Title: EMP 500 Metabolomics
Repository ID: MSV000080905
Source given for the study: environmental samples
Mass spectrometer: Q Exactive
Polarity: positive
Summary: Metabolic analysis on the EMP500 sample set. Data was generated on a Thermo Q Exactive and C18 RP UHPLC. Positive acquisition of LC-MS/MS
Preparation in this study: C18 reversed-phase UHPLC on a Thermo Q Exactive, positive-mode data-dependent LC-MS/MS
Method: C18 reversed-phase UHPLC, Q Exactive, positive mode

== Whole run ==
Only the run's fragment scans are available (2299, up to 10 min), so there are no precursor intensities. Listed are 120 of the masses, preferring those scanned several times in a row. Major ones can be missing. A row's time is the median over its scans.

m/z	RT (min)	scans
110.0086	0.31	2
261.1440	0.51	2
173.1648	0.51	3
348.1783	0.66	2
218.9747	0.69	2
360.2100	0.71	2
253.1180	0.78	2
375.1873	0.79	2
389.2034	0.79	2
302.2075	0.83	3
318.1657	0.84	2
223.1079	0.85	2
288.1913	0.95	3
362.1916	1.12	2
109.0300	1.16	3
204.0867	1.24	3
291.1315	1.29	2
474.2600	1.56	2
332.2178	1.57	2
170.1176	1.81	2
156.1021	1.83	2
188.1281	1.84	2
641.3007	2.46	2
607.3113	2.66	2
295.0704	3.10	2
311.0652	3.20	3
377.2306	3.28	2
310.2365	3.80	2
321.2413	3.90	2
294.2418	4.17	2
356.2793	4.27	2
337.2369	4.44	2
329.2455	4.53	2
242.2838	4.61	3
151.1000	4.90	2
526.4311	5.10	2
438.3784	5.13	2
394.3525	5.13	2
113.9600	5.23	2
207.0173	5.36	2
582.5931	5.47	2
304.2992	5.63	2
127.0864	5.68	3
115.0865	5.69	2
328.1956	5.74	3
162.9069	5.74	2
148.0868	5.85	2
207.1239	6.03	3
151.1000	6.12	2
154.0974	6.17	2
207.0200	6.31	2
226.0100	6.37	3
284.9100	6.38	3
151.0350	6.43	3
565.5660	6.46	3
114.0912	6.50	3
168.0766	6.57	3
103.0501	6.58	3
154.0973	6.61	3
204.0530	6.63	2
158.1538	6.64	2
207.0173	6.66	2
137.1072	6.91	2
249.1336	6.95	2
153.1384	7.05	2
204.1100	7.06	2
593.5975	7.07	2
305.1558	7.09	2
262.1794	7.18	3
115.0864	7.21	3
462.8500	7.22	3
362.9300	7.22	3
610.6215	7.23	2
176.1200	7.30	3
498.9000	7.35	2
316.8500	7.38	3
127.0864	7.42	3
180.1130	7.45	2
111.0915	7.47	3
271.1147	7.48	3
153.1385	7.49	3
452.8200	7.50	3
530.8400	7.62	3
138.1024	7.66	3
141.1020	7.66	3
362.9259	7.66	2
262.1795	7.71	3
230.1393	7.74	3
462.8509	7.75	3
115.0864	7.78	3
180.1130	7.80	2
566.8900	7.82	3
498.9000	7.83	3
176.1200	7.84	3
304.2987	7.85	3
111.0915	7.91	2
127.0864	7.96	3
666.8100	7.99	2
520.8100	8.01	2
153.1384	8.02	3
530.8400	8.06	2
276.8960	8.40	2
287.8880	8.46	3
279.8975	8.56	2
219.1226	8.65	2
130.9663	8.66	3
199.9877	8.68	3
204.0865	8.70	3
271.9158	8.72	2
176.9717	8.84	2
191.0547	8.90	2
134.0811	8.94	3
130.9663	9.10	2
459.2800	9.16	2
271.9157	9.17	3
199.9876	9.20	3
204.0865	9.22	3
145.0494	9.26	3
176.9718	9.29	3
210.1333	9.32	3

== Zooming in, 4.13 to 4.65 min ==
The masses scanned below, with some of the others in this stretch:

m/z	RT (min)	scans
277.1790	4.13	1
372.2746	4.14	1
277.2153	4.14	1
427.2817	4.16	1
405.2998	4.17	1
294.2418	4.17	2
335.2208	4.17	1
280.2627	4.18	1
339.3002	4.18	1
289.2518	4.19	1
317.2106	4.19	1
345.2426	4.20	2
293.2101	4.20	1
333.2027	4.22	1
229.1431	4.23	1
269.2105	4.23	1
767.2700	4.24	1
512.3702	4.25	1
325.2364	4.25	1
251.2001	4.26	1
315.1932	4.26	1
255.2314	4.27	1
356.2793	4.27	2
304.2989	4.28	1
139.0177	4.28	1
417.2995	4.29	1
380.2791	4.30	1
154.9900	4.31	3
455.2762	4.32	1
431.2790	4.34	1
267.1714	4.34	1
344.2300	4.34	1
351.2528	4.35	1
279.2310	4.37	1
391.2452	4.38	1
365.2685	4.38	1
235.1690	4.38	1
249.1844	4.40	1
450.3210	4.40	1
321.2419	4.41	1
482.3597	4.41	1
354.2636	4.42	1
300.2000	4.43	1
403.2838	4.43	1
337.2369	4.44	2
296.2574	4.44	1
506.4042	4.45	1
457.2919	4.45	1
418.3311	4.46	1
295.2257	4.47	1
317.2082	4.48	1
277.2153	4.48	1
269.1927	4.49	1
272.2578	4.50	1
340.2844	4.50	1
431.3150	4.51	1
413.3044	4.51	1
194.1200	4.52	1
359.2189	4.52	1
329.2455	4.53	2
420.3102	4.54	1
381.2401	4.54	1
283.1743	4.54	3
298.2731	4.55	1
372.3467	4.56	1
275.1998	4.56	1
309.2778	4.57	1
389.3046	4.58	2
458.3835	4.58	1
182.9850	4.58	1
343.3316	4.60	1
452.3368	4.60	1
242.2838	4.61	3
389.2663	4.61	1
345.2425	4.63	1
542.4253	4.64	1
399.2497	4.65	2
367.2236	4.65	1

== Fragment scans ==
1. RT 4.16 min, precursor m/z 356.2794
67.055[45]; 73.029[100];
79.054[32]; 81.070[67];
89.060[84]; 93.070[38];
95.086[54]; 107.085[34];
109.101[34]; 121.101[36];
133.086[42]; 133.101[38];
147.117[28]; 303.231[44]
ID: Level 3: related to the [M+H]+ ion of rosiptor, C=C1CCC2C(CN)C(C3(C)CCC(O)CC3CO)CCC12C, with +H2O2 (+34.0055 Da). Likely C20H37NO4, observed as [M+H]+. The formula is firmer than the structure.
Fragment ions:
- 67.055 C5H7+
- 79.054 C6H7+
- 81.070 C6H9+
- 93.070 C7H9+
- 95.086 C7H11+
- 107.085 C8H11+
- 109.101 C8H13+
- 121.101 C9H13+
- 133.101 C10H13+
- 147.117 C11H15+

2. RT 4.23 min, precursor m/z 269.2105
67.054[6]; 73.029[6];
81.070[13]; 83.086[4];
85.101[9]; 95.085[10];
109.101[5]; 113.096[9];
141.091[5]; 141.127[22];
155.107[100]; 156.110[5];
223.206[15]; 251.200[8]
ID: Ion formula C16H29O3+; adduct and structure open.
Fragment ions:
- 67.054 C5H7+
- 73.029 C3H5O2+
- 81.070 C6H9+
- 83.086 C6H11+
- 85.101 C6H13+
- 95.085 C7H11+
- 109.101 C8H13+
- 113.096 C7H13O+
- 141.091 C8H13O2+
- 141.127 C9H17O+
- 155.107 C9H15O2+
- 223.206 C15H27O+ loss of CH2O2
- 251.200 C16H27O2+ loss of H2O

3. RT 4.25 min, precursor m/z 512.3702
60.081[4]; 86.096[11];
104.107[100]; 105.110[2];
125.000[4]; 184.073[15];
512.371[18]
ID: Ion formula C25H55NO7P+; adduct and structure open.
Fragment ions:
- 86.096 C5H12N+
- 104.107 C5H14NO+
- 125.000 C2H6O4P+
- 184.073 C5H15NO4P+
- 512.371 C25H55NO7P+ precursor

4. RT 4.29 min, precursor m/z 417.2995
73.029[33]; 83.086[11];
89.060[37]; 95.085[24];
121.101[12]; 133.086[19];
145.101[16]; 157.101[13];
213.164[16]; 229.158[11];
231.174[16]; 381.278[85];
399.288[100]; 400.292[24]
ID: Ion formula C26H41O4+; adduct and structure open. Class: Steroids and steroid derivatives.
Fragment ions:
- 73.029 C3H5O2+
- 83.086 C6H11+
- 95.085 C7H11+
- 121.101 C9H13+
- 145.101 C11H13+
- 157.101 C12H13+
- 213.164 C16H21+
- 229.158 C16H21O+
- 231.174 C16H23O+
- 381.278 C26H37O2+ loss of 2 H2O
- 399.288 C26H39O3+ loss of H2O

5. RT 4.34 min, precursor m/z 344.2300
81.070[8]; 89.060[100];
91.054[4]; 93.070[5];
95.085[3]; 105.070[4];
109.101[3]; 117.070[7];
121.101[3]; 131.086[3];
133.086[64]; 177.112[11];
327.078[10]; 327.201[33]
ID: heptaethylene glycol, OCCOCCOCCOCCOCCOCCOCCO; C14H30O8, [M+NH4]+. No standard was run. Class: Organooxygen compounds.
Possible structures for C14H30O8 [M+NH4]+ (probability):
- heptaethylene glycol, OCCOCCOCCOCCOCCOCCOCCO: 0.92
- other: 0.08
Fragment ions:
- 81.070 C6H9+
- 89.060 C4H9O2+ (piece *CCOCCO)
- 93.070 C7H9+
- 117.070 C9H9+
- 133.086 C6H13O3+ (piece *CCOCCOCCO)
- 177.112 C8H17O4+ (piece *CCOCCOCCOCCO)
- 327.201 C14H31O8+ loss of NH3

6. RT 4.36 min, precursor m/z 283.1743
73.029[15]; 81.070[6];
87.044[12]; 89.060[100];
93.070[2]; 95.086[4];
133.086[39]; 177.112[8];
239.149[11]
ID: [M+H]+, C12H26O7, O(CCOCCO)CCOCCOCCOCCO, Hexaethylene glycol [level 2]. Belongs to Organic oxygen compounds / Organooxygen compounds.
Fragment ions:
- 87.044 C4H7O2+
- 89.060 C4H9O2+ (piece *CCOCCO)
- 133.086 C6H13O3+ (piece *CCOCCOCCO)
- 177.112 C8H17O4+ (piece *CCOCCOCCOCCO)
- 239.149 C10H23O6+ loss of C2H4O

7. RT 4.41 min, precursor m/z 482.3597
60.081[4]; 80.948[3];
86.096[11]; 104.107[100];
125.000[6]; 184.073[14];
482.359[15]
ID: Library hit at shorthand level: LPC O-16:0 | C24H52NO6P | [M+H]+. Belongs to ether lysophosphatidylcholine.
Fragment ions:
- 60.081 C3H10N+
- 86.096 C5H12N+
- 104.107 C5H14NO+
- 125.000 C2H6O4P+
- 184.073 C5H15NO4P+
- 482.359 C24H53NO6P+ precursor

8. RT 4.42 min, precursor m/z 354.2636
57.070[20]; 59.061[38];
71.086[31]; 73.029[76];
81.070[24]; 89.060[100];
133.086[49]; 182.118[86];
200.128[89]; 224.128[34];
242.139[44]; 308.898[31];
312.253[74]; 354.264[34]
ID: Ion formula C20H36NO4+; adduct and structure open.
Fragment ions:
- 57.070 C4H9+
- 71.086 C5H11+
- 73.029 C3H5O2+
- 81.070 C6H9+
- 182.118 C10H16NO2+
- 200.128 C10H18NO3+
- 224.128 C12H18NO3+
- 242.139 C12H20NO4+
- 312.253 C18H34NO3+ loss of C2H2O
- 354.264 C20H36NO4+ precursor

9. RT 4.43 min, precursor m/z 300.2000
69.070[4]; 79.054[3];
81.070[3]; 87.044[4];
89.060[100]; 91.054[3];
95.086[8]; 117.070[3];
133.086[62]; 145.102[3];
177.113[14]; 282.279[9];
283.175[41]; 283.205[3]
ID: Hexaethylene glycol, OCCOCCOCCOCCOCCOCCO; C12H26O7, [M+NH4]+. No standard was run. Class: Organooxygen compounds.
Possible structures for C12H26O7 [M+NH4]+ (probability):
- Hexaethylene glycol, OCCOCCOCCOCCOCCOCCO: 0.91
- other: 0.09
Fragment ions:
- 87.044 C4H7O2+
- 89.060 C4H9O2+ (piece *CCOCCO)
- 95.086 C7H11+
- 133.086 C6H13O3+ (piece *CCOCCOCCO)
- 283.175 C12H27O7+ loss of NH3

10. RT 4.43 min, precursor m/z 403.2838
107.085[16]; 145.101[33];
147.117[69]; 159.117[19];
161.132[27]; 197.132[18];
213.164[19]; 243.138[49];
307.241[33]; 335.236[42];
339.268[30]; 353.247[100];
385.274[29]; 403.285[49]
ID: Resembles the [M+H-H2O]+ spectrum of 3-alpha-7-beta-12-keto (CC(CCC(=O)O)C1CCC2C3C(O)CC4CC(O)CCC4(C)C3CC(=O)C12C, m/z 389.2686); the precursor differs by +CH2. Ion formula C25H39O4+. Likely change: one more CH2 (methylated form or homolog). The scaffold is a hypothesis.
Fragment ions:
- 107.085 C8H11+
- 145.101 C11H13+
- 147.117 C11H15+
- 159.117 C12H15+
- 161.132 C12H17+
- 197.132 C15H17+
- 213.164 C16H21+
- 243.138 C16H19O2+
- 307.241 C23H31+
- 335.236 C24H31O+
- 339.268 C24H35O+ loss of CH2O2 + H2O
- 353.247 C24H33O2+
- 385.274 C25H37O3+ loss of H2O
- 403.285 C25H39O4+ precursor

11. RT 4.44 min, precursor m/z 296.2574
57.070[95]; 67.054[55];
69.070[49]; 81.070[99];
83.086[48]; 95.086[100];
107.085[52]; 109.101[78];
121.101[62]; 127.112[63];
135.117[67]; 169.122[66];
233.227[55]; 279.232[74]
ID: Ion formula C18H34NO2+; adduct and structure open.
Fragment ions:
- 57.070 C4H9+
- 67.054 C5H7+
- 69.070 C5H9+
- 81.070 C6H9+
- 83.086 C6H11+
- 95.086 C7H11+
- 107.085 C8H11+
- 109.101 C8H13+
- 121.101 C9H13+
- 127.112 C8H15O+
- 135.117 C10H15+
- 169.122 C10H17O2+
- 233.227 C17H29+ loss of CH5NO2
- 279.232 C18H31O2+ loss of NH3

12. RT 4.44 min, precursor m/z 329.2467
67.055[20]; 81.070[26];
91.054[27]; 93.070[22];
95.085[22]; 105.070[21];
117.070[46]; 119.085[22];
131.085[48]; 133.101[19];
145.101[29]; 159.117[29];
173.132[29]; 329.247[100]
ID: Ion formula C22H33O2+; adduct and structure open.
Fragment ions:
- 67.055 C5H7+
- 81.070 C6H9+
- 91.054 C7H7+
- 93.070 C7H9+
- 95.085 C7H11+
- 105.070 C8H9+
- 117.070 C9H9+
- 119.085 C9H11+
- 131.085 C10H11+
- 133.101 C10H13+
- 145.101 C11H13+
- 159.117 C12H15+
- 173.132 C13H17+
- 329.247 C22H33O2+ precursor

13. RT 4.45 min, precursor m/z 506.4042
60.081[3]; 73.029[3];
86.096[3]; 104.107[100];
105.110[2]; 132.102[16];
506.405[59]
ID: Precursor ion composition C27H56NO7+; no structure assigned.

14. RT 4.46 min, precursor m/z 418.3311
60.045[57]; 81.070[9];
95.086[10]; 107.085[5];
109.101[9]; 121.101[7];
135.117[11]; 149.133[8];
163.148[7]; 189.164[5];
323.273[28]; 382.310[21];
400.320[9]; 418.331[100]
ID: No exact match. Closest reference: Lithocholyl Ethanolamine, CC(CCC(=O)NCCO)C1CCC2C3CCC4CC(O)CCC4(C)C3CCC12C ([M+H]+ 420.3472), shifted by -2.0157 (-H2). Likely C26H43NO3, observed as [M+H]+. Likely change: two fewer hydrogens (one more ring or double bond). The formula is firmer than the structure.
Fragment ions:
- 60.045 C2H6NO+
- 81.070 C6H9+
- 95.086 C7H11+
- 107.085 C8H11+
- 109.101 C8H13+
- 121.101 C9H13+
- 135.117 C10H15+
- 149.133 C11H17+
- 163.148 C12H19+
- 189.164 C14H21+
- 323.273 C24H35+
- 400.320 C26H42NO2+ loss of H2O
- 418.331 C26H44NO3+ precursor

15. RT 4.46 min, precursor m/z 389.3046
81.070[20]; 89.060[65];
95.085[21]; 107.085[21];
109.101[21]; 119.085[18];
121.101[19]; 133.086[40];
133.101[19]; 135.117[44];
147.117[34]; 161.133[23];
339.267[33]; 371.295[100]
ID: Ion formula C25H41O3+; adduct and structure open. Class: Steroids and steroid derivatives.
Possible structures for C25H42O4 [M+H-H2O]+ (probability):
- Methyl Deoxycholate, COC(=O)CCC(C)C1CCC2C3CCC4CC(O)CCC4(C)C3CC(O)C12C: 0.23
- COC1CCC2(C)C(CCC3C2CC(O)C2(C)C(C(C)CCC(=O)O)CCC32)C1: 0.03
- other: 0.74
Fragment ions:
- 81.070 C6H9+
- 95.085 C7H11+
- 107.085 C8H11+
- 109.101 C8H13+
- 119.085 C9H11+
- 121.101 C9H13+
- 133.101 C10H13+
- 135.117 C10H15+
- 147.117 C11H15+
- 161.133 C12H17+
- 339.267 C24H35O+
- 371.295 C25H39O2+ loss of H2O

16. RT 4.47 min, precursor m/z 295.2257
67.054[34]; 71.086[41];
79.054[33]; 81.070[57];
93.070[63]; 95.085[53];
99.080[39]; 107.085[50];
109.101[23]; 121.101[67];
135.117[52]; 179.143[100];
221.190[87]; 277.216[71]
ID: C18H31O3+; most likely C18H30O3 as [M+H]+. No structure assigned.
Fragment ions:
- 67.054 C5H7+
- 71.086 C5H11+
- 79.054 C6H7+
- 81.070 C6H9+
- 93.070 C7H9+
- 95.085 C7H11+
- 99.080 C6H11O+
- 107.085 C8H11+
- 109.101 C8H13+
- 121.101 C9H13+
- 135.117 C10H15+
- 179.143 C12H19O+
- 221.190 C15H25O+ loss of C3H6O2
- 277.216 C18H29O2+ loss of H2O

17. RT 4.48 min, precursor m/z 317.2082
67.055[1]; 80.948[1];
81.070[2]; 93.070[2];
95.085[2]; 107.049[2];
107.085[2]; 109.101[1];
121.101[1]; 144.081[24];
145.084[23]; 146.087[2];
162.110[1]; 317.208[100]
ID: Comes out with scan 16, and together they fit one molecule, C18H30O3, as [M+H]+ there and [M+Na]+ here. The ion is then C18H30NaO3+.

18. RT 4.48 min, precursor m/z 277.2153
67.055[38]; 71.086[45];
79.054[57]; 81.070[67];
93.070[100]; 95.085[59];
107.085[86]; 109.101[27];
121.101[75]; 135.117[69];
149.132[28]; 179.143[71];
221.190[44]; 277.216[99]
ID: Appears at about the same time as scan 16, and the two masses fit one molecule, C18H30O3, as [M+H]+ there and [M+H-H2O]+ here. That would make the ion C18H29O2+.
Fragment ions:
- 67.055 C5H7+
- 71.086 C5H11+
- 79.054 C6H7+
- 81.070 C6H9+
- 93.070 C7H9+
- 95.085 C7H11+
- 107.085 C8H11+
- 109.101 C8H13+
- 121.101 C9H13+
- 135.117 C10H15+
- 149.132 C11H17+
- 179.143 C12H19O+ loss of C6H10O
- 221.190 C15H25O+ loss of C3H4O
- 277.216 C18H29O2+ precursor

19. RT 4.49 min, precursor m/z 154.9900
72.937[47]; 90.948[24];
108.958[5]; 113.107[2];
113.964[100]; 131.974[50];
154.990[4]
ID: Reads as inorganic or metal-containing ion.

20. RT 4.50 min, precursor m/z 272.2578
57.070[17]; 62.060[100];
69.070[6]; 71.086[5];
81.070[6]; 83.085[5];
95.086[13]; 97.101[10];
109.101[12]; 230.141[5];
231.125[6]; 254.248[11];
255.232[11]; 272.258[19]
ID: Level 3: NAE 14:0 | C16H33NO2 | [M+H]+.
Fragment ions:
- 57.070 C4H9+
- 62.060 C2H8NO+
- 69.070 C5H9+
- 71.086 C5H11+
- 81.070 C6H9+
- 83.085 C6H11+
- 95.086 C7H11+
- 97.101 C7H13+
- 109.101 C8H13+
- 254.248 C16H32NO+ loss of H2O
- 255.232 C16H31O2+ loss of NH3
- 272.258 C16H34NO2+ precursor

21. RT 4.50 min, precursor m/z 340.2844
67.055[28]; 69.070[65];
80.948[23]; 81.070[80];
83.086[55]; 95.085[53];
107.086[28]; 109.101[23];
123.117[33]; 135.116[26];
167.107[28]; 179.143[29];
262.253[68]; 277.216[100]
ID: Ion formula C20H38NO3+; adduct and structure open.
Fragment ions:
- 67.055 C5H7+
- 69.070 C5H9+
- 81.070 C6H9+
- 83.086 C6H11+
- 95.085 C7H11+
- 107.086 C8H11+
- 109.101 C8H13+
- 123.117 C9H15+
- 135.116 C10H15+
- 167.107 C10H15O2+
- 179.143 C12H19O+
- 262.253 C18H32N+ loss of C2H6O3
- 277.216 C18H29O2+

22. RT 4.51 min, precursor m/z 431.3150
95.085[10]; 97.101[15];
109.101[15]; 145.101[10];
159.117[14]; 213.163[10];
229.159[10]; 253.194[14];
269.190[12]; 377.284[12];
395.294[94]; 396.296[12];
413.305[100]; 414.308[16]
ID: Ion formula C27H43O4+; adduct and structure open.
Fragment ions:
- 95.085 C7H11+
- 97.101 C7H13+
- 109.101 C8H13+
- 145.101 C11H13+
- 159.117 C12H15+
- 213.163 C16H21+
- 229.159 C16H21O+
- 253.194 C19H25+
- 269.190 C19H25O+
- 377.284 C27H37O+ loss of 3 H2O
- 395.294 C27H39O2+ loss of 2 H2O
- 413.305 C27H41O3+ loss of H2O

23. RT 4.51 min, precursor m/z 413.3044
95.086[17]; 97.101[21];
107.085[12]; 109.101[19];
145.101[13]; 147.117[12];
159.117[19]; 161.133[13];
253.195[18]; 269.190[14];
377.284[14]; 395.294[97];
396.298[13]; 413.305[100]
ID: Ion formula C27H41O3+; adduct and structure open. Class: Steroids and steroid derivatives.
Fragment ions:
- 95.086 C7H11+
- 97.101 C7H13+
- 107.085 C8H11+
- 109.101 C8H13+
- 145.101 C11H13+
- 147.117 C11H15+
- 159.117 C12H15+
- 161.133 C12H17+
- 253.195 C19H25+
- 269.190 C19H25O+
- 377.284 C27H37O+ loss of 2 H2O
- 395.294 C27H39O2+ loss of H2O
- 413.305 C27H41O3+ precursor

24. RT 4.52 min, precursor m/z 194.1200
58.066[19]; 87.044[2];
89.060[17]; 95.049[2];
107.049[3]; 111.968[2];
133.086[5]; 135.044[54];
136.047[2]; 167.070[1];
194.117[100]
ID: C11H16NO2+; most likely C11H15NO2 as [M+H]+. No structure assigned.
Possible structures for C11H15NO2 [M+H]+ (probability):
- Butyl 4-aminobenzoate, CCCCOC(=O)c1ccc(N)cc1: 0.20
- pentyl pyridine-4-carboxylate, CCCCCOC(=O)c1ccncc1: 0.04
- other: 0.76
Fragment ions:
- 58.066 C3H8N+
- 107.049 C7H7O+ loss of C4H9NO
- 135.044 C8H7O2+ loss of C3H9N
- 194.117 C11H16NO2+ precursor

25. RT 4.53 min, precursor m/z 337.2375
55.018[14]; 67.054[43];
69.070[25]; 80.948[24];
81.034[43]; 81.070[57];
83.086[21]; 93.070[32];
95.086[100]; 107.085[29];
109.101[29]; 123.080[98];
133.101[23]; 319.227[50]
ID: C20H33O4+; most likely C20H32O4 as [M+H]+. No structure assigned.
Fragment ions:
- 55.018 C3H3O+
- 67.054 C5H7+
- 69.070 C5H9+
- 81.034 C5H5O+
- 81.070 C6H9+
- 83.086 C6H11+
- 93.070 C7H9+
- 95.086 C7H11+
- 107.085 C8H11+
- 109.101 C8H13+
- 123.080 C8H11O+
- 133.101 C10H13+
- 319.227 C20H31O3+ loss of H2O

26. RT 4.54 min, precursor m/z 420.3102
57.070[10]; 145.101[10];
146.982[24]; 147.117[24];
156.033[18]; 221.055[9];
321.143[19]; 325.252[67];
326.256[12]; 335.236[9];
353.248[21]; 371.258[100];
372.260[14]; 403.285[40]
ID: C25H42NO4+; most likely C25H38O4 as [M+NH4]+. No structure assigned.
Possible structures for C25H38O4 [M+NH4]+ (probability):
- COC(=O)CCC(C)C1CCC2C3CCC4CC(=O)CCC4(C)C3CC(=O)C12C: 0.32
- COC(=O)CCC(C)C1CCC2C3CCC4CC5CCC4(C)C3(O5)C(=O)CC12C: 0.05
- COC(=O)CCC(C)C1CCC2C3C(=O)CC4CCCCC4(C)C3CC(=O)C12C: 0.04
- COC(=O)CCC(C)C1CCC2C3C(=O)CC4CCCCC4(C)C3C(=O)CC12C: 0.03
- 5beta-Cholanic acid 3,7-dione methyl ester, COC(=O)CCC(C)C1CCC2C3C(=O)CC4CC(=O)CCC4(C)C3CCC12C: 0.03
- other: 0.53
Fragment ions:
- 57.070 C4H9+
- 145.101 C11H13+
- 147.117 C11H15+
- 325.252 C23H33O+
- 335.236 C24H31O+
- 353.248 C24H33O2+
- 371.258 C24H35O3+
- 403.285 C25H39O4+ loss of NH3

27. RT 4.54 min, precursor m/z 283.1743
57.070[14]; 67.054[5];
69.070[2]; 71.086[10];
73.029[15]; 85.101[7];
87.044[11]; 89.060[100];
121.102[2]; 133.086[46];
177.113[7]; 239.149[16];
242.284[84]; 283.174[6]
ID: [M+H]+ of C12H26O7, probably Hexaethylene glycol, OCCOCCOCCOCCOCCOCCO. Class: Organooxygen compounds.
Possible structures for C12H26O7 [M+H]+ (probability):
- Hexaethylene glycol, OCCOCCOCCOCCOCCOCCO: 0.87
- other: 0.13
Fragment ions:
- 57.070 C4H9+
- 67.054 C5H7+
- 71.086 C5H11+
- 73.029 C3H5O2+
- 85.101 C6H13+
- 87.044 C4H7O2+
- 89.060 C4H9O2+ (piece *CCOCCO)
- 133.086 C6H13O3+ (piece *CCOCCOCCO)
- 177.113 C8H17O4+ (piece *CCOCCOCCOCCO)
- 239.149 C10H23O6+ loss of C2H4O
- 283.174 C12H27O7+ precursor

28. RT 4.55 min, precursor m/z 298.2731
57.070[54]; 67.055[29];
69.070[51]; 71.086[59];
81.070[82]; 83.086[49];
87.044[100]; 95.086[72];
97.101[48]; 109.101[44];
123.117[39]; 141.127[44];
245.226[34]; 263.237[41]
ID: Ion formula C18H36NO2+; adduct and structure open.
Fragment ions:
- 57.070 C4H9+
- 67.055 C5H7+
- 69.070 C5H9+
- 71.086 C5H11+
- 81.070 C6H9+
- 83.086 C6H11+
- 87.044 C4H7O2+
- 95.086 C7H11+
- 97.101 C7H13+
- 109.101 C8H13+
- 123.117 C9H15+
- 141.127 C9H17O+
- 245.226 C18H29+ loss of 2 H2O + NH3
- 263.237 C18H31O+ loss of H2O + NH3

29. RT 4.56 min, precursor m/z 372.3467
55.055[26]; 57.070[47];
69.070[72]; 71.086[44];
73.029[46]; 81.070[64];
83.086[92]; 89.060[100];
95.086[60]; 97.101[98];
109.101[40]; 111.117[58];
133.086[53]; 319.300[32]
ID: Ion formula C22H46NO3+; adduct and structure open.
Fragment ions:
- 55.055 C4H7+
- 57.070 C4H9+
- 69.070 C5H9+
- 71.086 C5H11+
- 73.029 C3H5O2+
- 81.070 C6H9+
- 83.086 C6H11+
- 95.086 C7H11+
- 97.101 C7H13+
- 109.101 C8H13+
- 111.117 C8H15+
- 319.300 C22H39O+ loss of 2 H2O + NH3

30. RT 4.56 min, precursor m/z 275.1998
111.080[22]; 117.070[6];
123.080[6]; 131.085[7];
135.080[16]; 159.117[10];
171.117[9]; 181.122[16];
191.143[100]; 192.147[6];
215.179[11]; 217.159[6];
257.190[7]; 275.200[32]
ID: Ion formula C18H27O2+; adduct and structure open.
Fragment ions:
- 111.080 C7H11O+
- 117.070 C9H9+
- 123.080 C8H11O+
- 131.085 C10H11+
- 135.080 C9H11O+
- 159.117 C12H15+
- 171.117 C13H15+
- 181.122 C11H17O2+ loss of C7H10
- 191.143 C13H19O+ loss of C5H8O
- 215.179 C16H23+ loss of C2H4O2
- 217.159 C15H21O+ loss of C3H6O
- 257.190 C18H25O+ loss of H2O
- 275.200 C18H27O2+ precursor

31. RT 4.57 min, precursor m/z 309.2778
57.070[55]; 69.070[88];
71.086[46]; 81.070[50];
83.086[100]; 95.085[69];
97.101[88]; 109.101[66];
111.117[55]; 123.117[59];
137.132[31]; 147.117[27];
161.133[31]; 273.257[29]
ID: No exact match. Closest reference: FA 18:2 ([M+H]+ 281.2475), shifted by +28.0313 (+C2H4). That gives C20H36O2 ([M+H]+). Reads as C2H4 more (chain two carbons longer, or two methyls). The link is tentative.
Fragment ions:
- 57.070 C4H9+
- 69.070 C5H9+
- 71.086 C5H11+
- 81.070 C6H9+
- 83.086 C6H11+
- 95.085 C7H11+
- 97.101 C7H13+
- 109.101 C8H13+
- 111.117 C8H15+
- 123.117 C9H15+
- 137.132 C10H17+
- 147.117 C11H15+
- 161.133 C12H17+
- 273.257 C20H33+ loss of 2 H2O

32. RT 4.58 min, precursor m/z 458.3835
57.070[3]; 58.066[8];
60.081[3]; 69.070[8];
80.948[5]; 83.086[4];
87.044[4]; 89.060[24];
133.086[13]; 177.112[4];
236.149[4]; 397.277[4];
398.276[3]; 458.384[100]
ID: Ion formula C26H52NO5+; adduct and structure open. This scan alone may not settle the call.
Fragment ions:
- 57.070 C4H9+
- 58.066 C3H8N+
- 60.081 C3H10N+
- 69.070 C5H9+
- 83.086 C6H11+
- 87.044 C4H7O2+
- 236.149 C10H22NO5+
- 458.384 C26H52NO5+ precursor

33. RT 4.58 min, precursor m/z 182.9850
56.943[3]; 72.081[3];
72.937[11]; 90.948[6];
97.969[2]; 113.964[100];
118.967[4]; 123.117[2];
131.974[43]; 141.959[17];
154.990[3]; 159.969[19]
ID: Reads as inorganic or metal-containing ion.

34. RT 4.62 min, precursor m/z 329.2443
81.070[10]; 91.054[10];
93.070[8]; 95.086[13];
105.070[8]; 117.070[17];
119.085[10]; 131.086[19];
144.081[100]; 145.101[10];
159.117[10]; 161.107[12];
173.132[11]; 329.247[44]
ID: Ion formula probably C20H34NaO2+. The call may need more than this one scan.

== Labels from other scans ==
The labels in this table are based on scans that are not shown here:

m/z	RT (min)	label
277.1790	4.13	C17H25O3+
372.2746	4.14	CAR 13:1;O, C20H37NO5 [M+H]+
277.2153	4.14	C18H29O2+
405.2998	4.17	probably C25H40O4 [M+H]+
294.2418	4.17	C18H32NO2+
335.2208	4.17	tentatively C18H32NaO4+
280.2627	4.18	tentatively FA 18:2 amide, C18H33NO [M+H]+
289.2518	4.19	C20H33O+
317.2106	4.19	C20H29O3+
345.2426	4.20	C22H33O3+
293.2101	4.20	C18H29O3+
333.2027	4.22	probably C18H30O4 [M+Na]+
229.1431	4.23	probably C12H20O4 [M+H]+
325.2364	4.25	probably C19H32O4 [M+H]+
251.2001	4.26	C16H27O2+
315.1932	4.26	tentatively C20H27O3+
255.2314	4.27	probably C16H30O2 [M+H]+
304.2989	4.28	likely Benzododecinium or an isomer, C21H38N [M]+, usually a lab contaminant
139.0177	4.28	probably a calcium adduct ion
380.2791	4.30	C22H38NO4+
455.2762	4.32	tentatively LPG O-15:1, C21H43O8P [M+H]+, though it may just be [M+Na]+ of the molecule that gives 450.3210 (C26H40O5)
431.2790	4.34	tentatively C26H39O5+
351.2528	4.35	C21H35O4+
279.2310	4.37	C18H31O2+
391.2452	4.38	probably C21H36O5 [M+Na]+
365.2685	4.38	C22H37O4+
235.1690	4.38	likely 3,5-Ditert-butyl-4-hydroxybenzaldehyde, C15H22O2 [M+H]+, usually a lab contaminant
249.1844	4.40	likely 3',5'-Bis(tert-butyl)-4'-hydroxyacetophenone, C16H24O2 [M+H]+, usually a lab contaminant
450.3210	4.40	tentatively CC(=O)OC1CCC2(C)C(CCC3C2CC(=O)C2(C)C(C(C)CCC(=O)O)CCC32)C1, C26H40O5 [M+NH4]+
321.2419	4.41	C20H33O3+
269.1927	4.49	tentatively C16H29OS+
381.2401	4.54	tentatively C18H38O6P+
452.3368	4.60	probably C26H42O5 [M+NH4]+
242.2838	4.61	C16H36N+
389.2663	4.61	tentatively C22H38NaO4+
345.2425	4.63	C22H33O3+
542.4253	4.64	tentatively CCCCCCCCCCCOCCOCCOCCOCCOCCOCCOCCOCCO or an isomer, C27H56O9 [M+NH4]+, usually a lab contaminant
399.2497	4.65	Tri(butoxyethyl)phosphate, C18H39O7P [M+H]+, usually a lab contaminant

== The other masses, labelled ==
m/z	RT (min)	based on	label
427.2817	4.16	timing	probably [M+Na]+ of the molecule that gives 405.2998 (C25H40O4)
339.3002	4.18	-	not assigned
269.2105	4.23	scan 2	C16H29O3+
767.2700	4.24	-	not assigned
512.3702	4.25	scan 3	C25H55NO7P+
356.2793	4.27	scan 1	probably C20H37NO4 [M+H]+
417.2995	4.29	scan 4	C26H41O4+
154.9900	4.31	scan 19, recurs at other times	probably an inorganic or metal-containing ion (perhaps background, or a peak's tail)
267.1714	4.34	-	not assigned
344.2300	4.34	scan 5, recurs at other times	heptaethylene glycol, C14H30O8 [M+NH4]+, usually a lab contaminant (perhaps background, or a peak's tail)
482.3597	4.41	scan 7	putatively LPC O-16:0, C24H52NO6P [M+H]+
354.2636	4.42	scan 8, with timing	probably [M+NH4]+ of the molecule that gives 337.2369 (C20H32O4)
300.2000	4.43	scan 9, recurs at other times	Hexaethylene glycol, C12H26O7 [M+NH4]+, usually a lab contaminant (perhaps background, or a peak's tail)
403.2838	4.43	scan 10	C25H39O4+
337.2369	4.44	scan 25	probably C20H32O4 [M+H]+
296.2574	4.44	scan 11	C18H34NO2+
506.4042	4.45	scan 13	C27H56NO7+
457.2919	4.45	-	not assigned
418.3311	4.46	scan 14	probably C26H43NO3 [M+H]+
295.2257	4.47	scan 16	probably C18H30O3 [M+H]+
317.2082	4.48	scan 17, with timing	probably [M+Na]+ of the molecule that gives 295.2257 (C18H30O3)
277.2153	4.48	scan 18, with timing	probably [M+H-H2O]+ of the molecule that gives 295.2257 (C18H30O3)
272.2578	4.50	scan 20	NAE 14:0, C16H33NO2 [M+H]+
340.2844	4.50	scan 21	C20H38NO3+
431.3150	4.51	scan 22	C27H43O4+
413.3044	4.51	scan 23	C27H41O3+
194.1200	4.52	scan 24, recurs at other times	probably C11H15NO2 [M+H]+ (perhaps background, or a peak's tail)
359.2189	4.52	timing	probably [M+Na]+ of the molecule that gives 337.2369 (C20H32O4)
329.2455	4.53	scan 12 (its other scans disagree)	C22H33O2+
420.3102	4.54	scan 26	probably C25H38O4 [M+NH4]+
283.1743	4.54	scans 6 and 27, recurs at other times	putatively Hexaethylene glycol, C12H26O7 [M+H]+, usually a lab contaminant (perhaps background, or a peak's tail)
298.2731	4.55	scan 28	C18H36NO2+
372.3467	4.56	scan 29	C22H46NO3+
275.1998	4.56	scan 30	C18H27O2+
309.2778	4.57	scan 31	probably C20H36O2 [M+H]+
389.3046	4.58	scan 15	C25H41O3+
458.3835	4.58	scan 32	probably C26H52NO5+
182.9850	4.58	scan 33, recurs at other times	probably an inorganic or metal-containing ion (perhaps background, or a peak's tail)
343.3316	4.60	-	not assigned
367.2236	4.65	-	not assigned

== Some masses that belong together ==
- At 4.17 min, 2 masses probably come from one molecule, C25H40O4: 405.2998 [M+H]+ and 427.2817 [M+Na]+.
- At 4.44 min, 3 masses probably come from one molecule, C20H32O4: 337.2369 [M+H]+, 359.2189 [M+Na]+ and 354.2636 [M+NH4]+.
- At 4.47 min, 3 masses probably come from one molecule, C18H30O3: 295.2257 [M+H]+, 317.2082 [M+Na]+ and 277.2153 [M+H-H2O]+.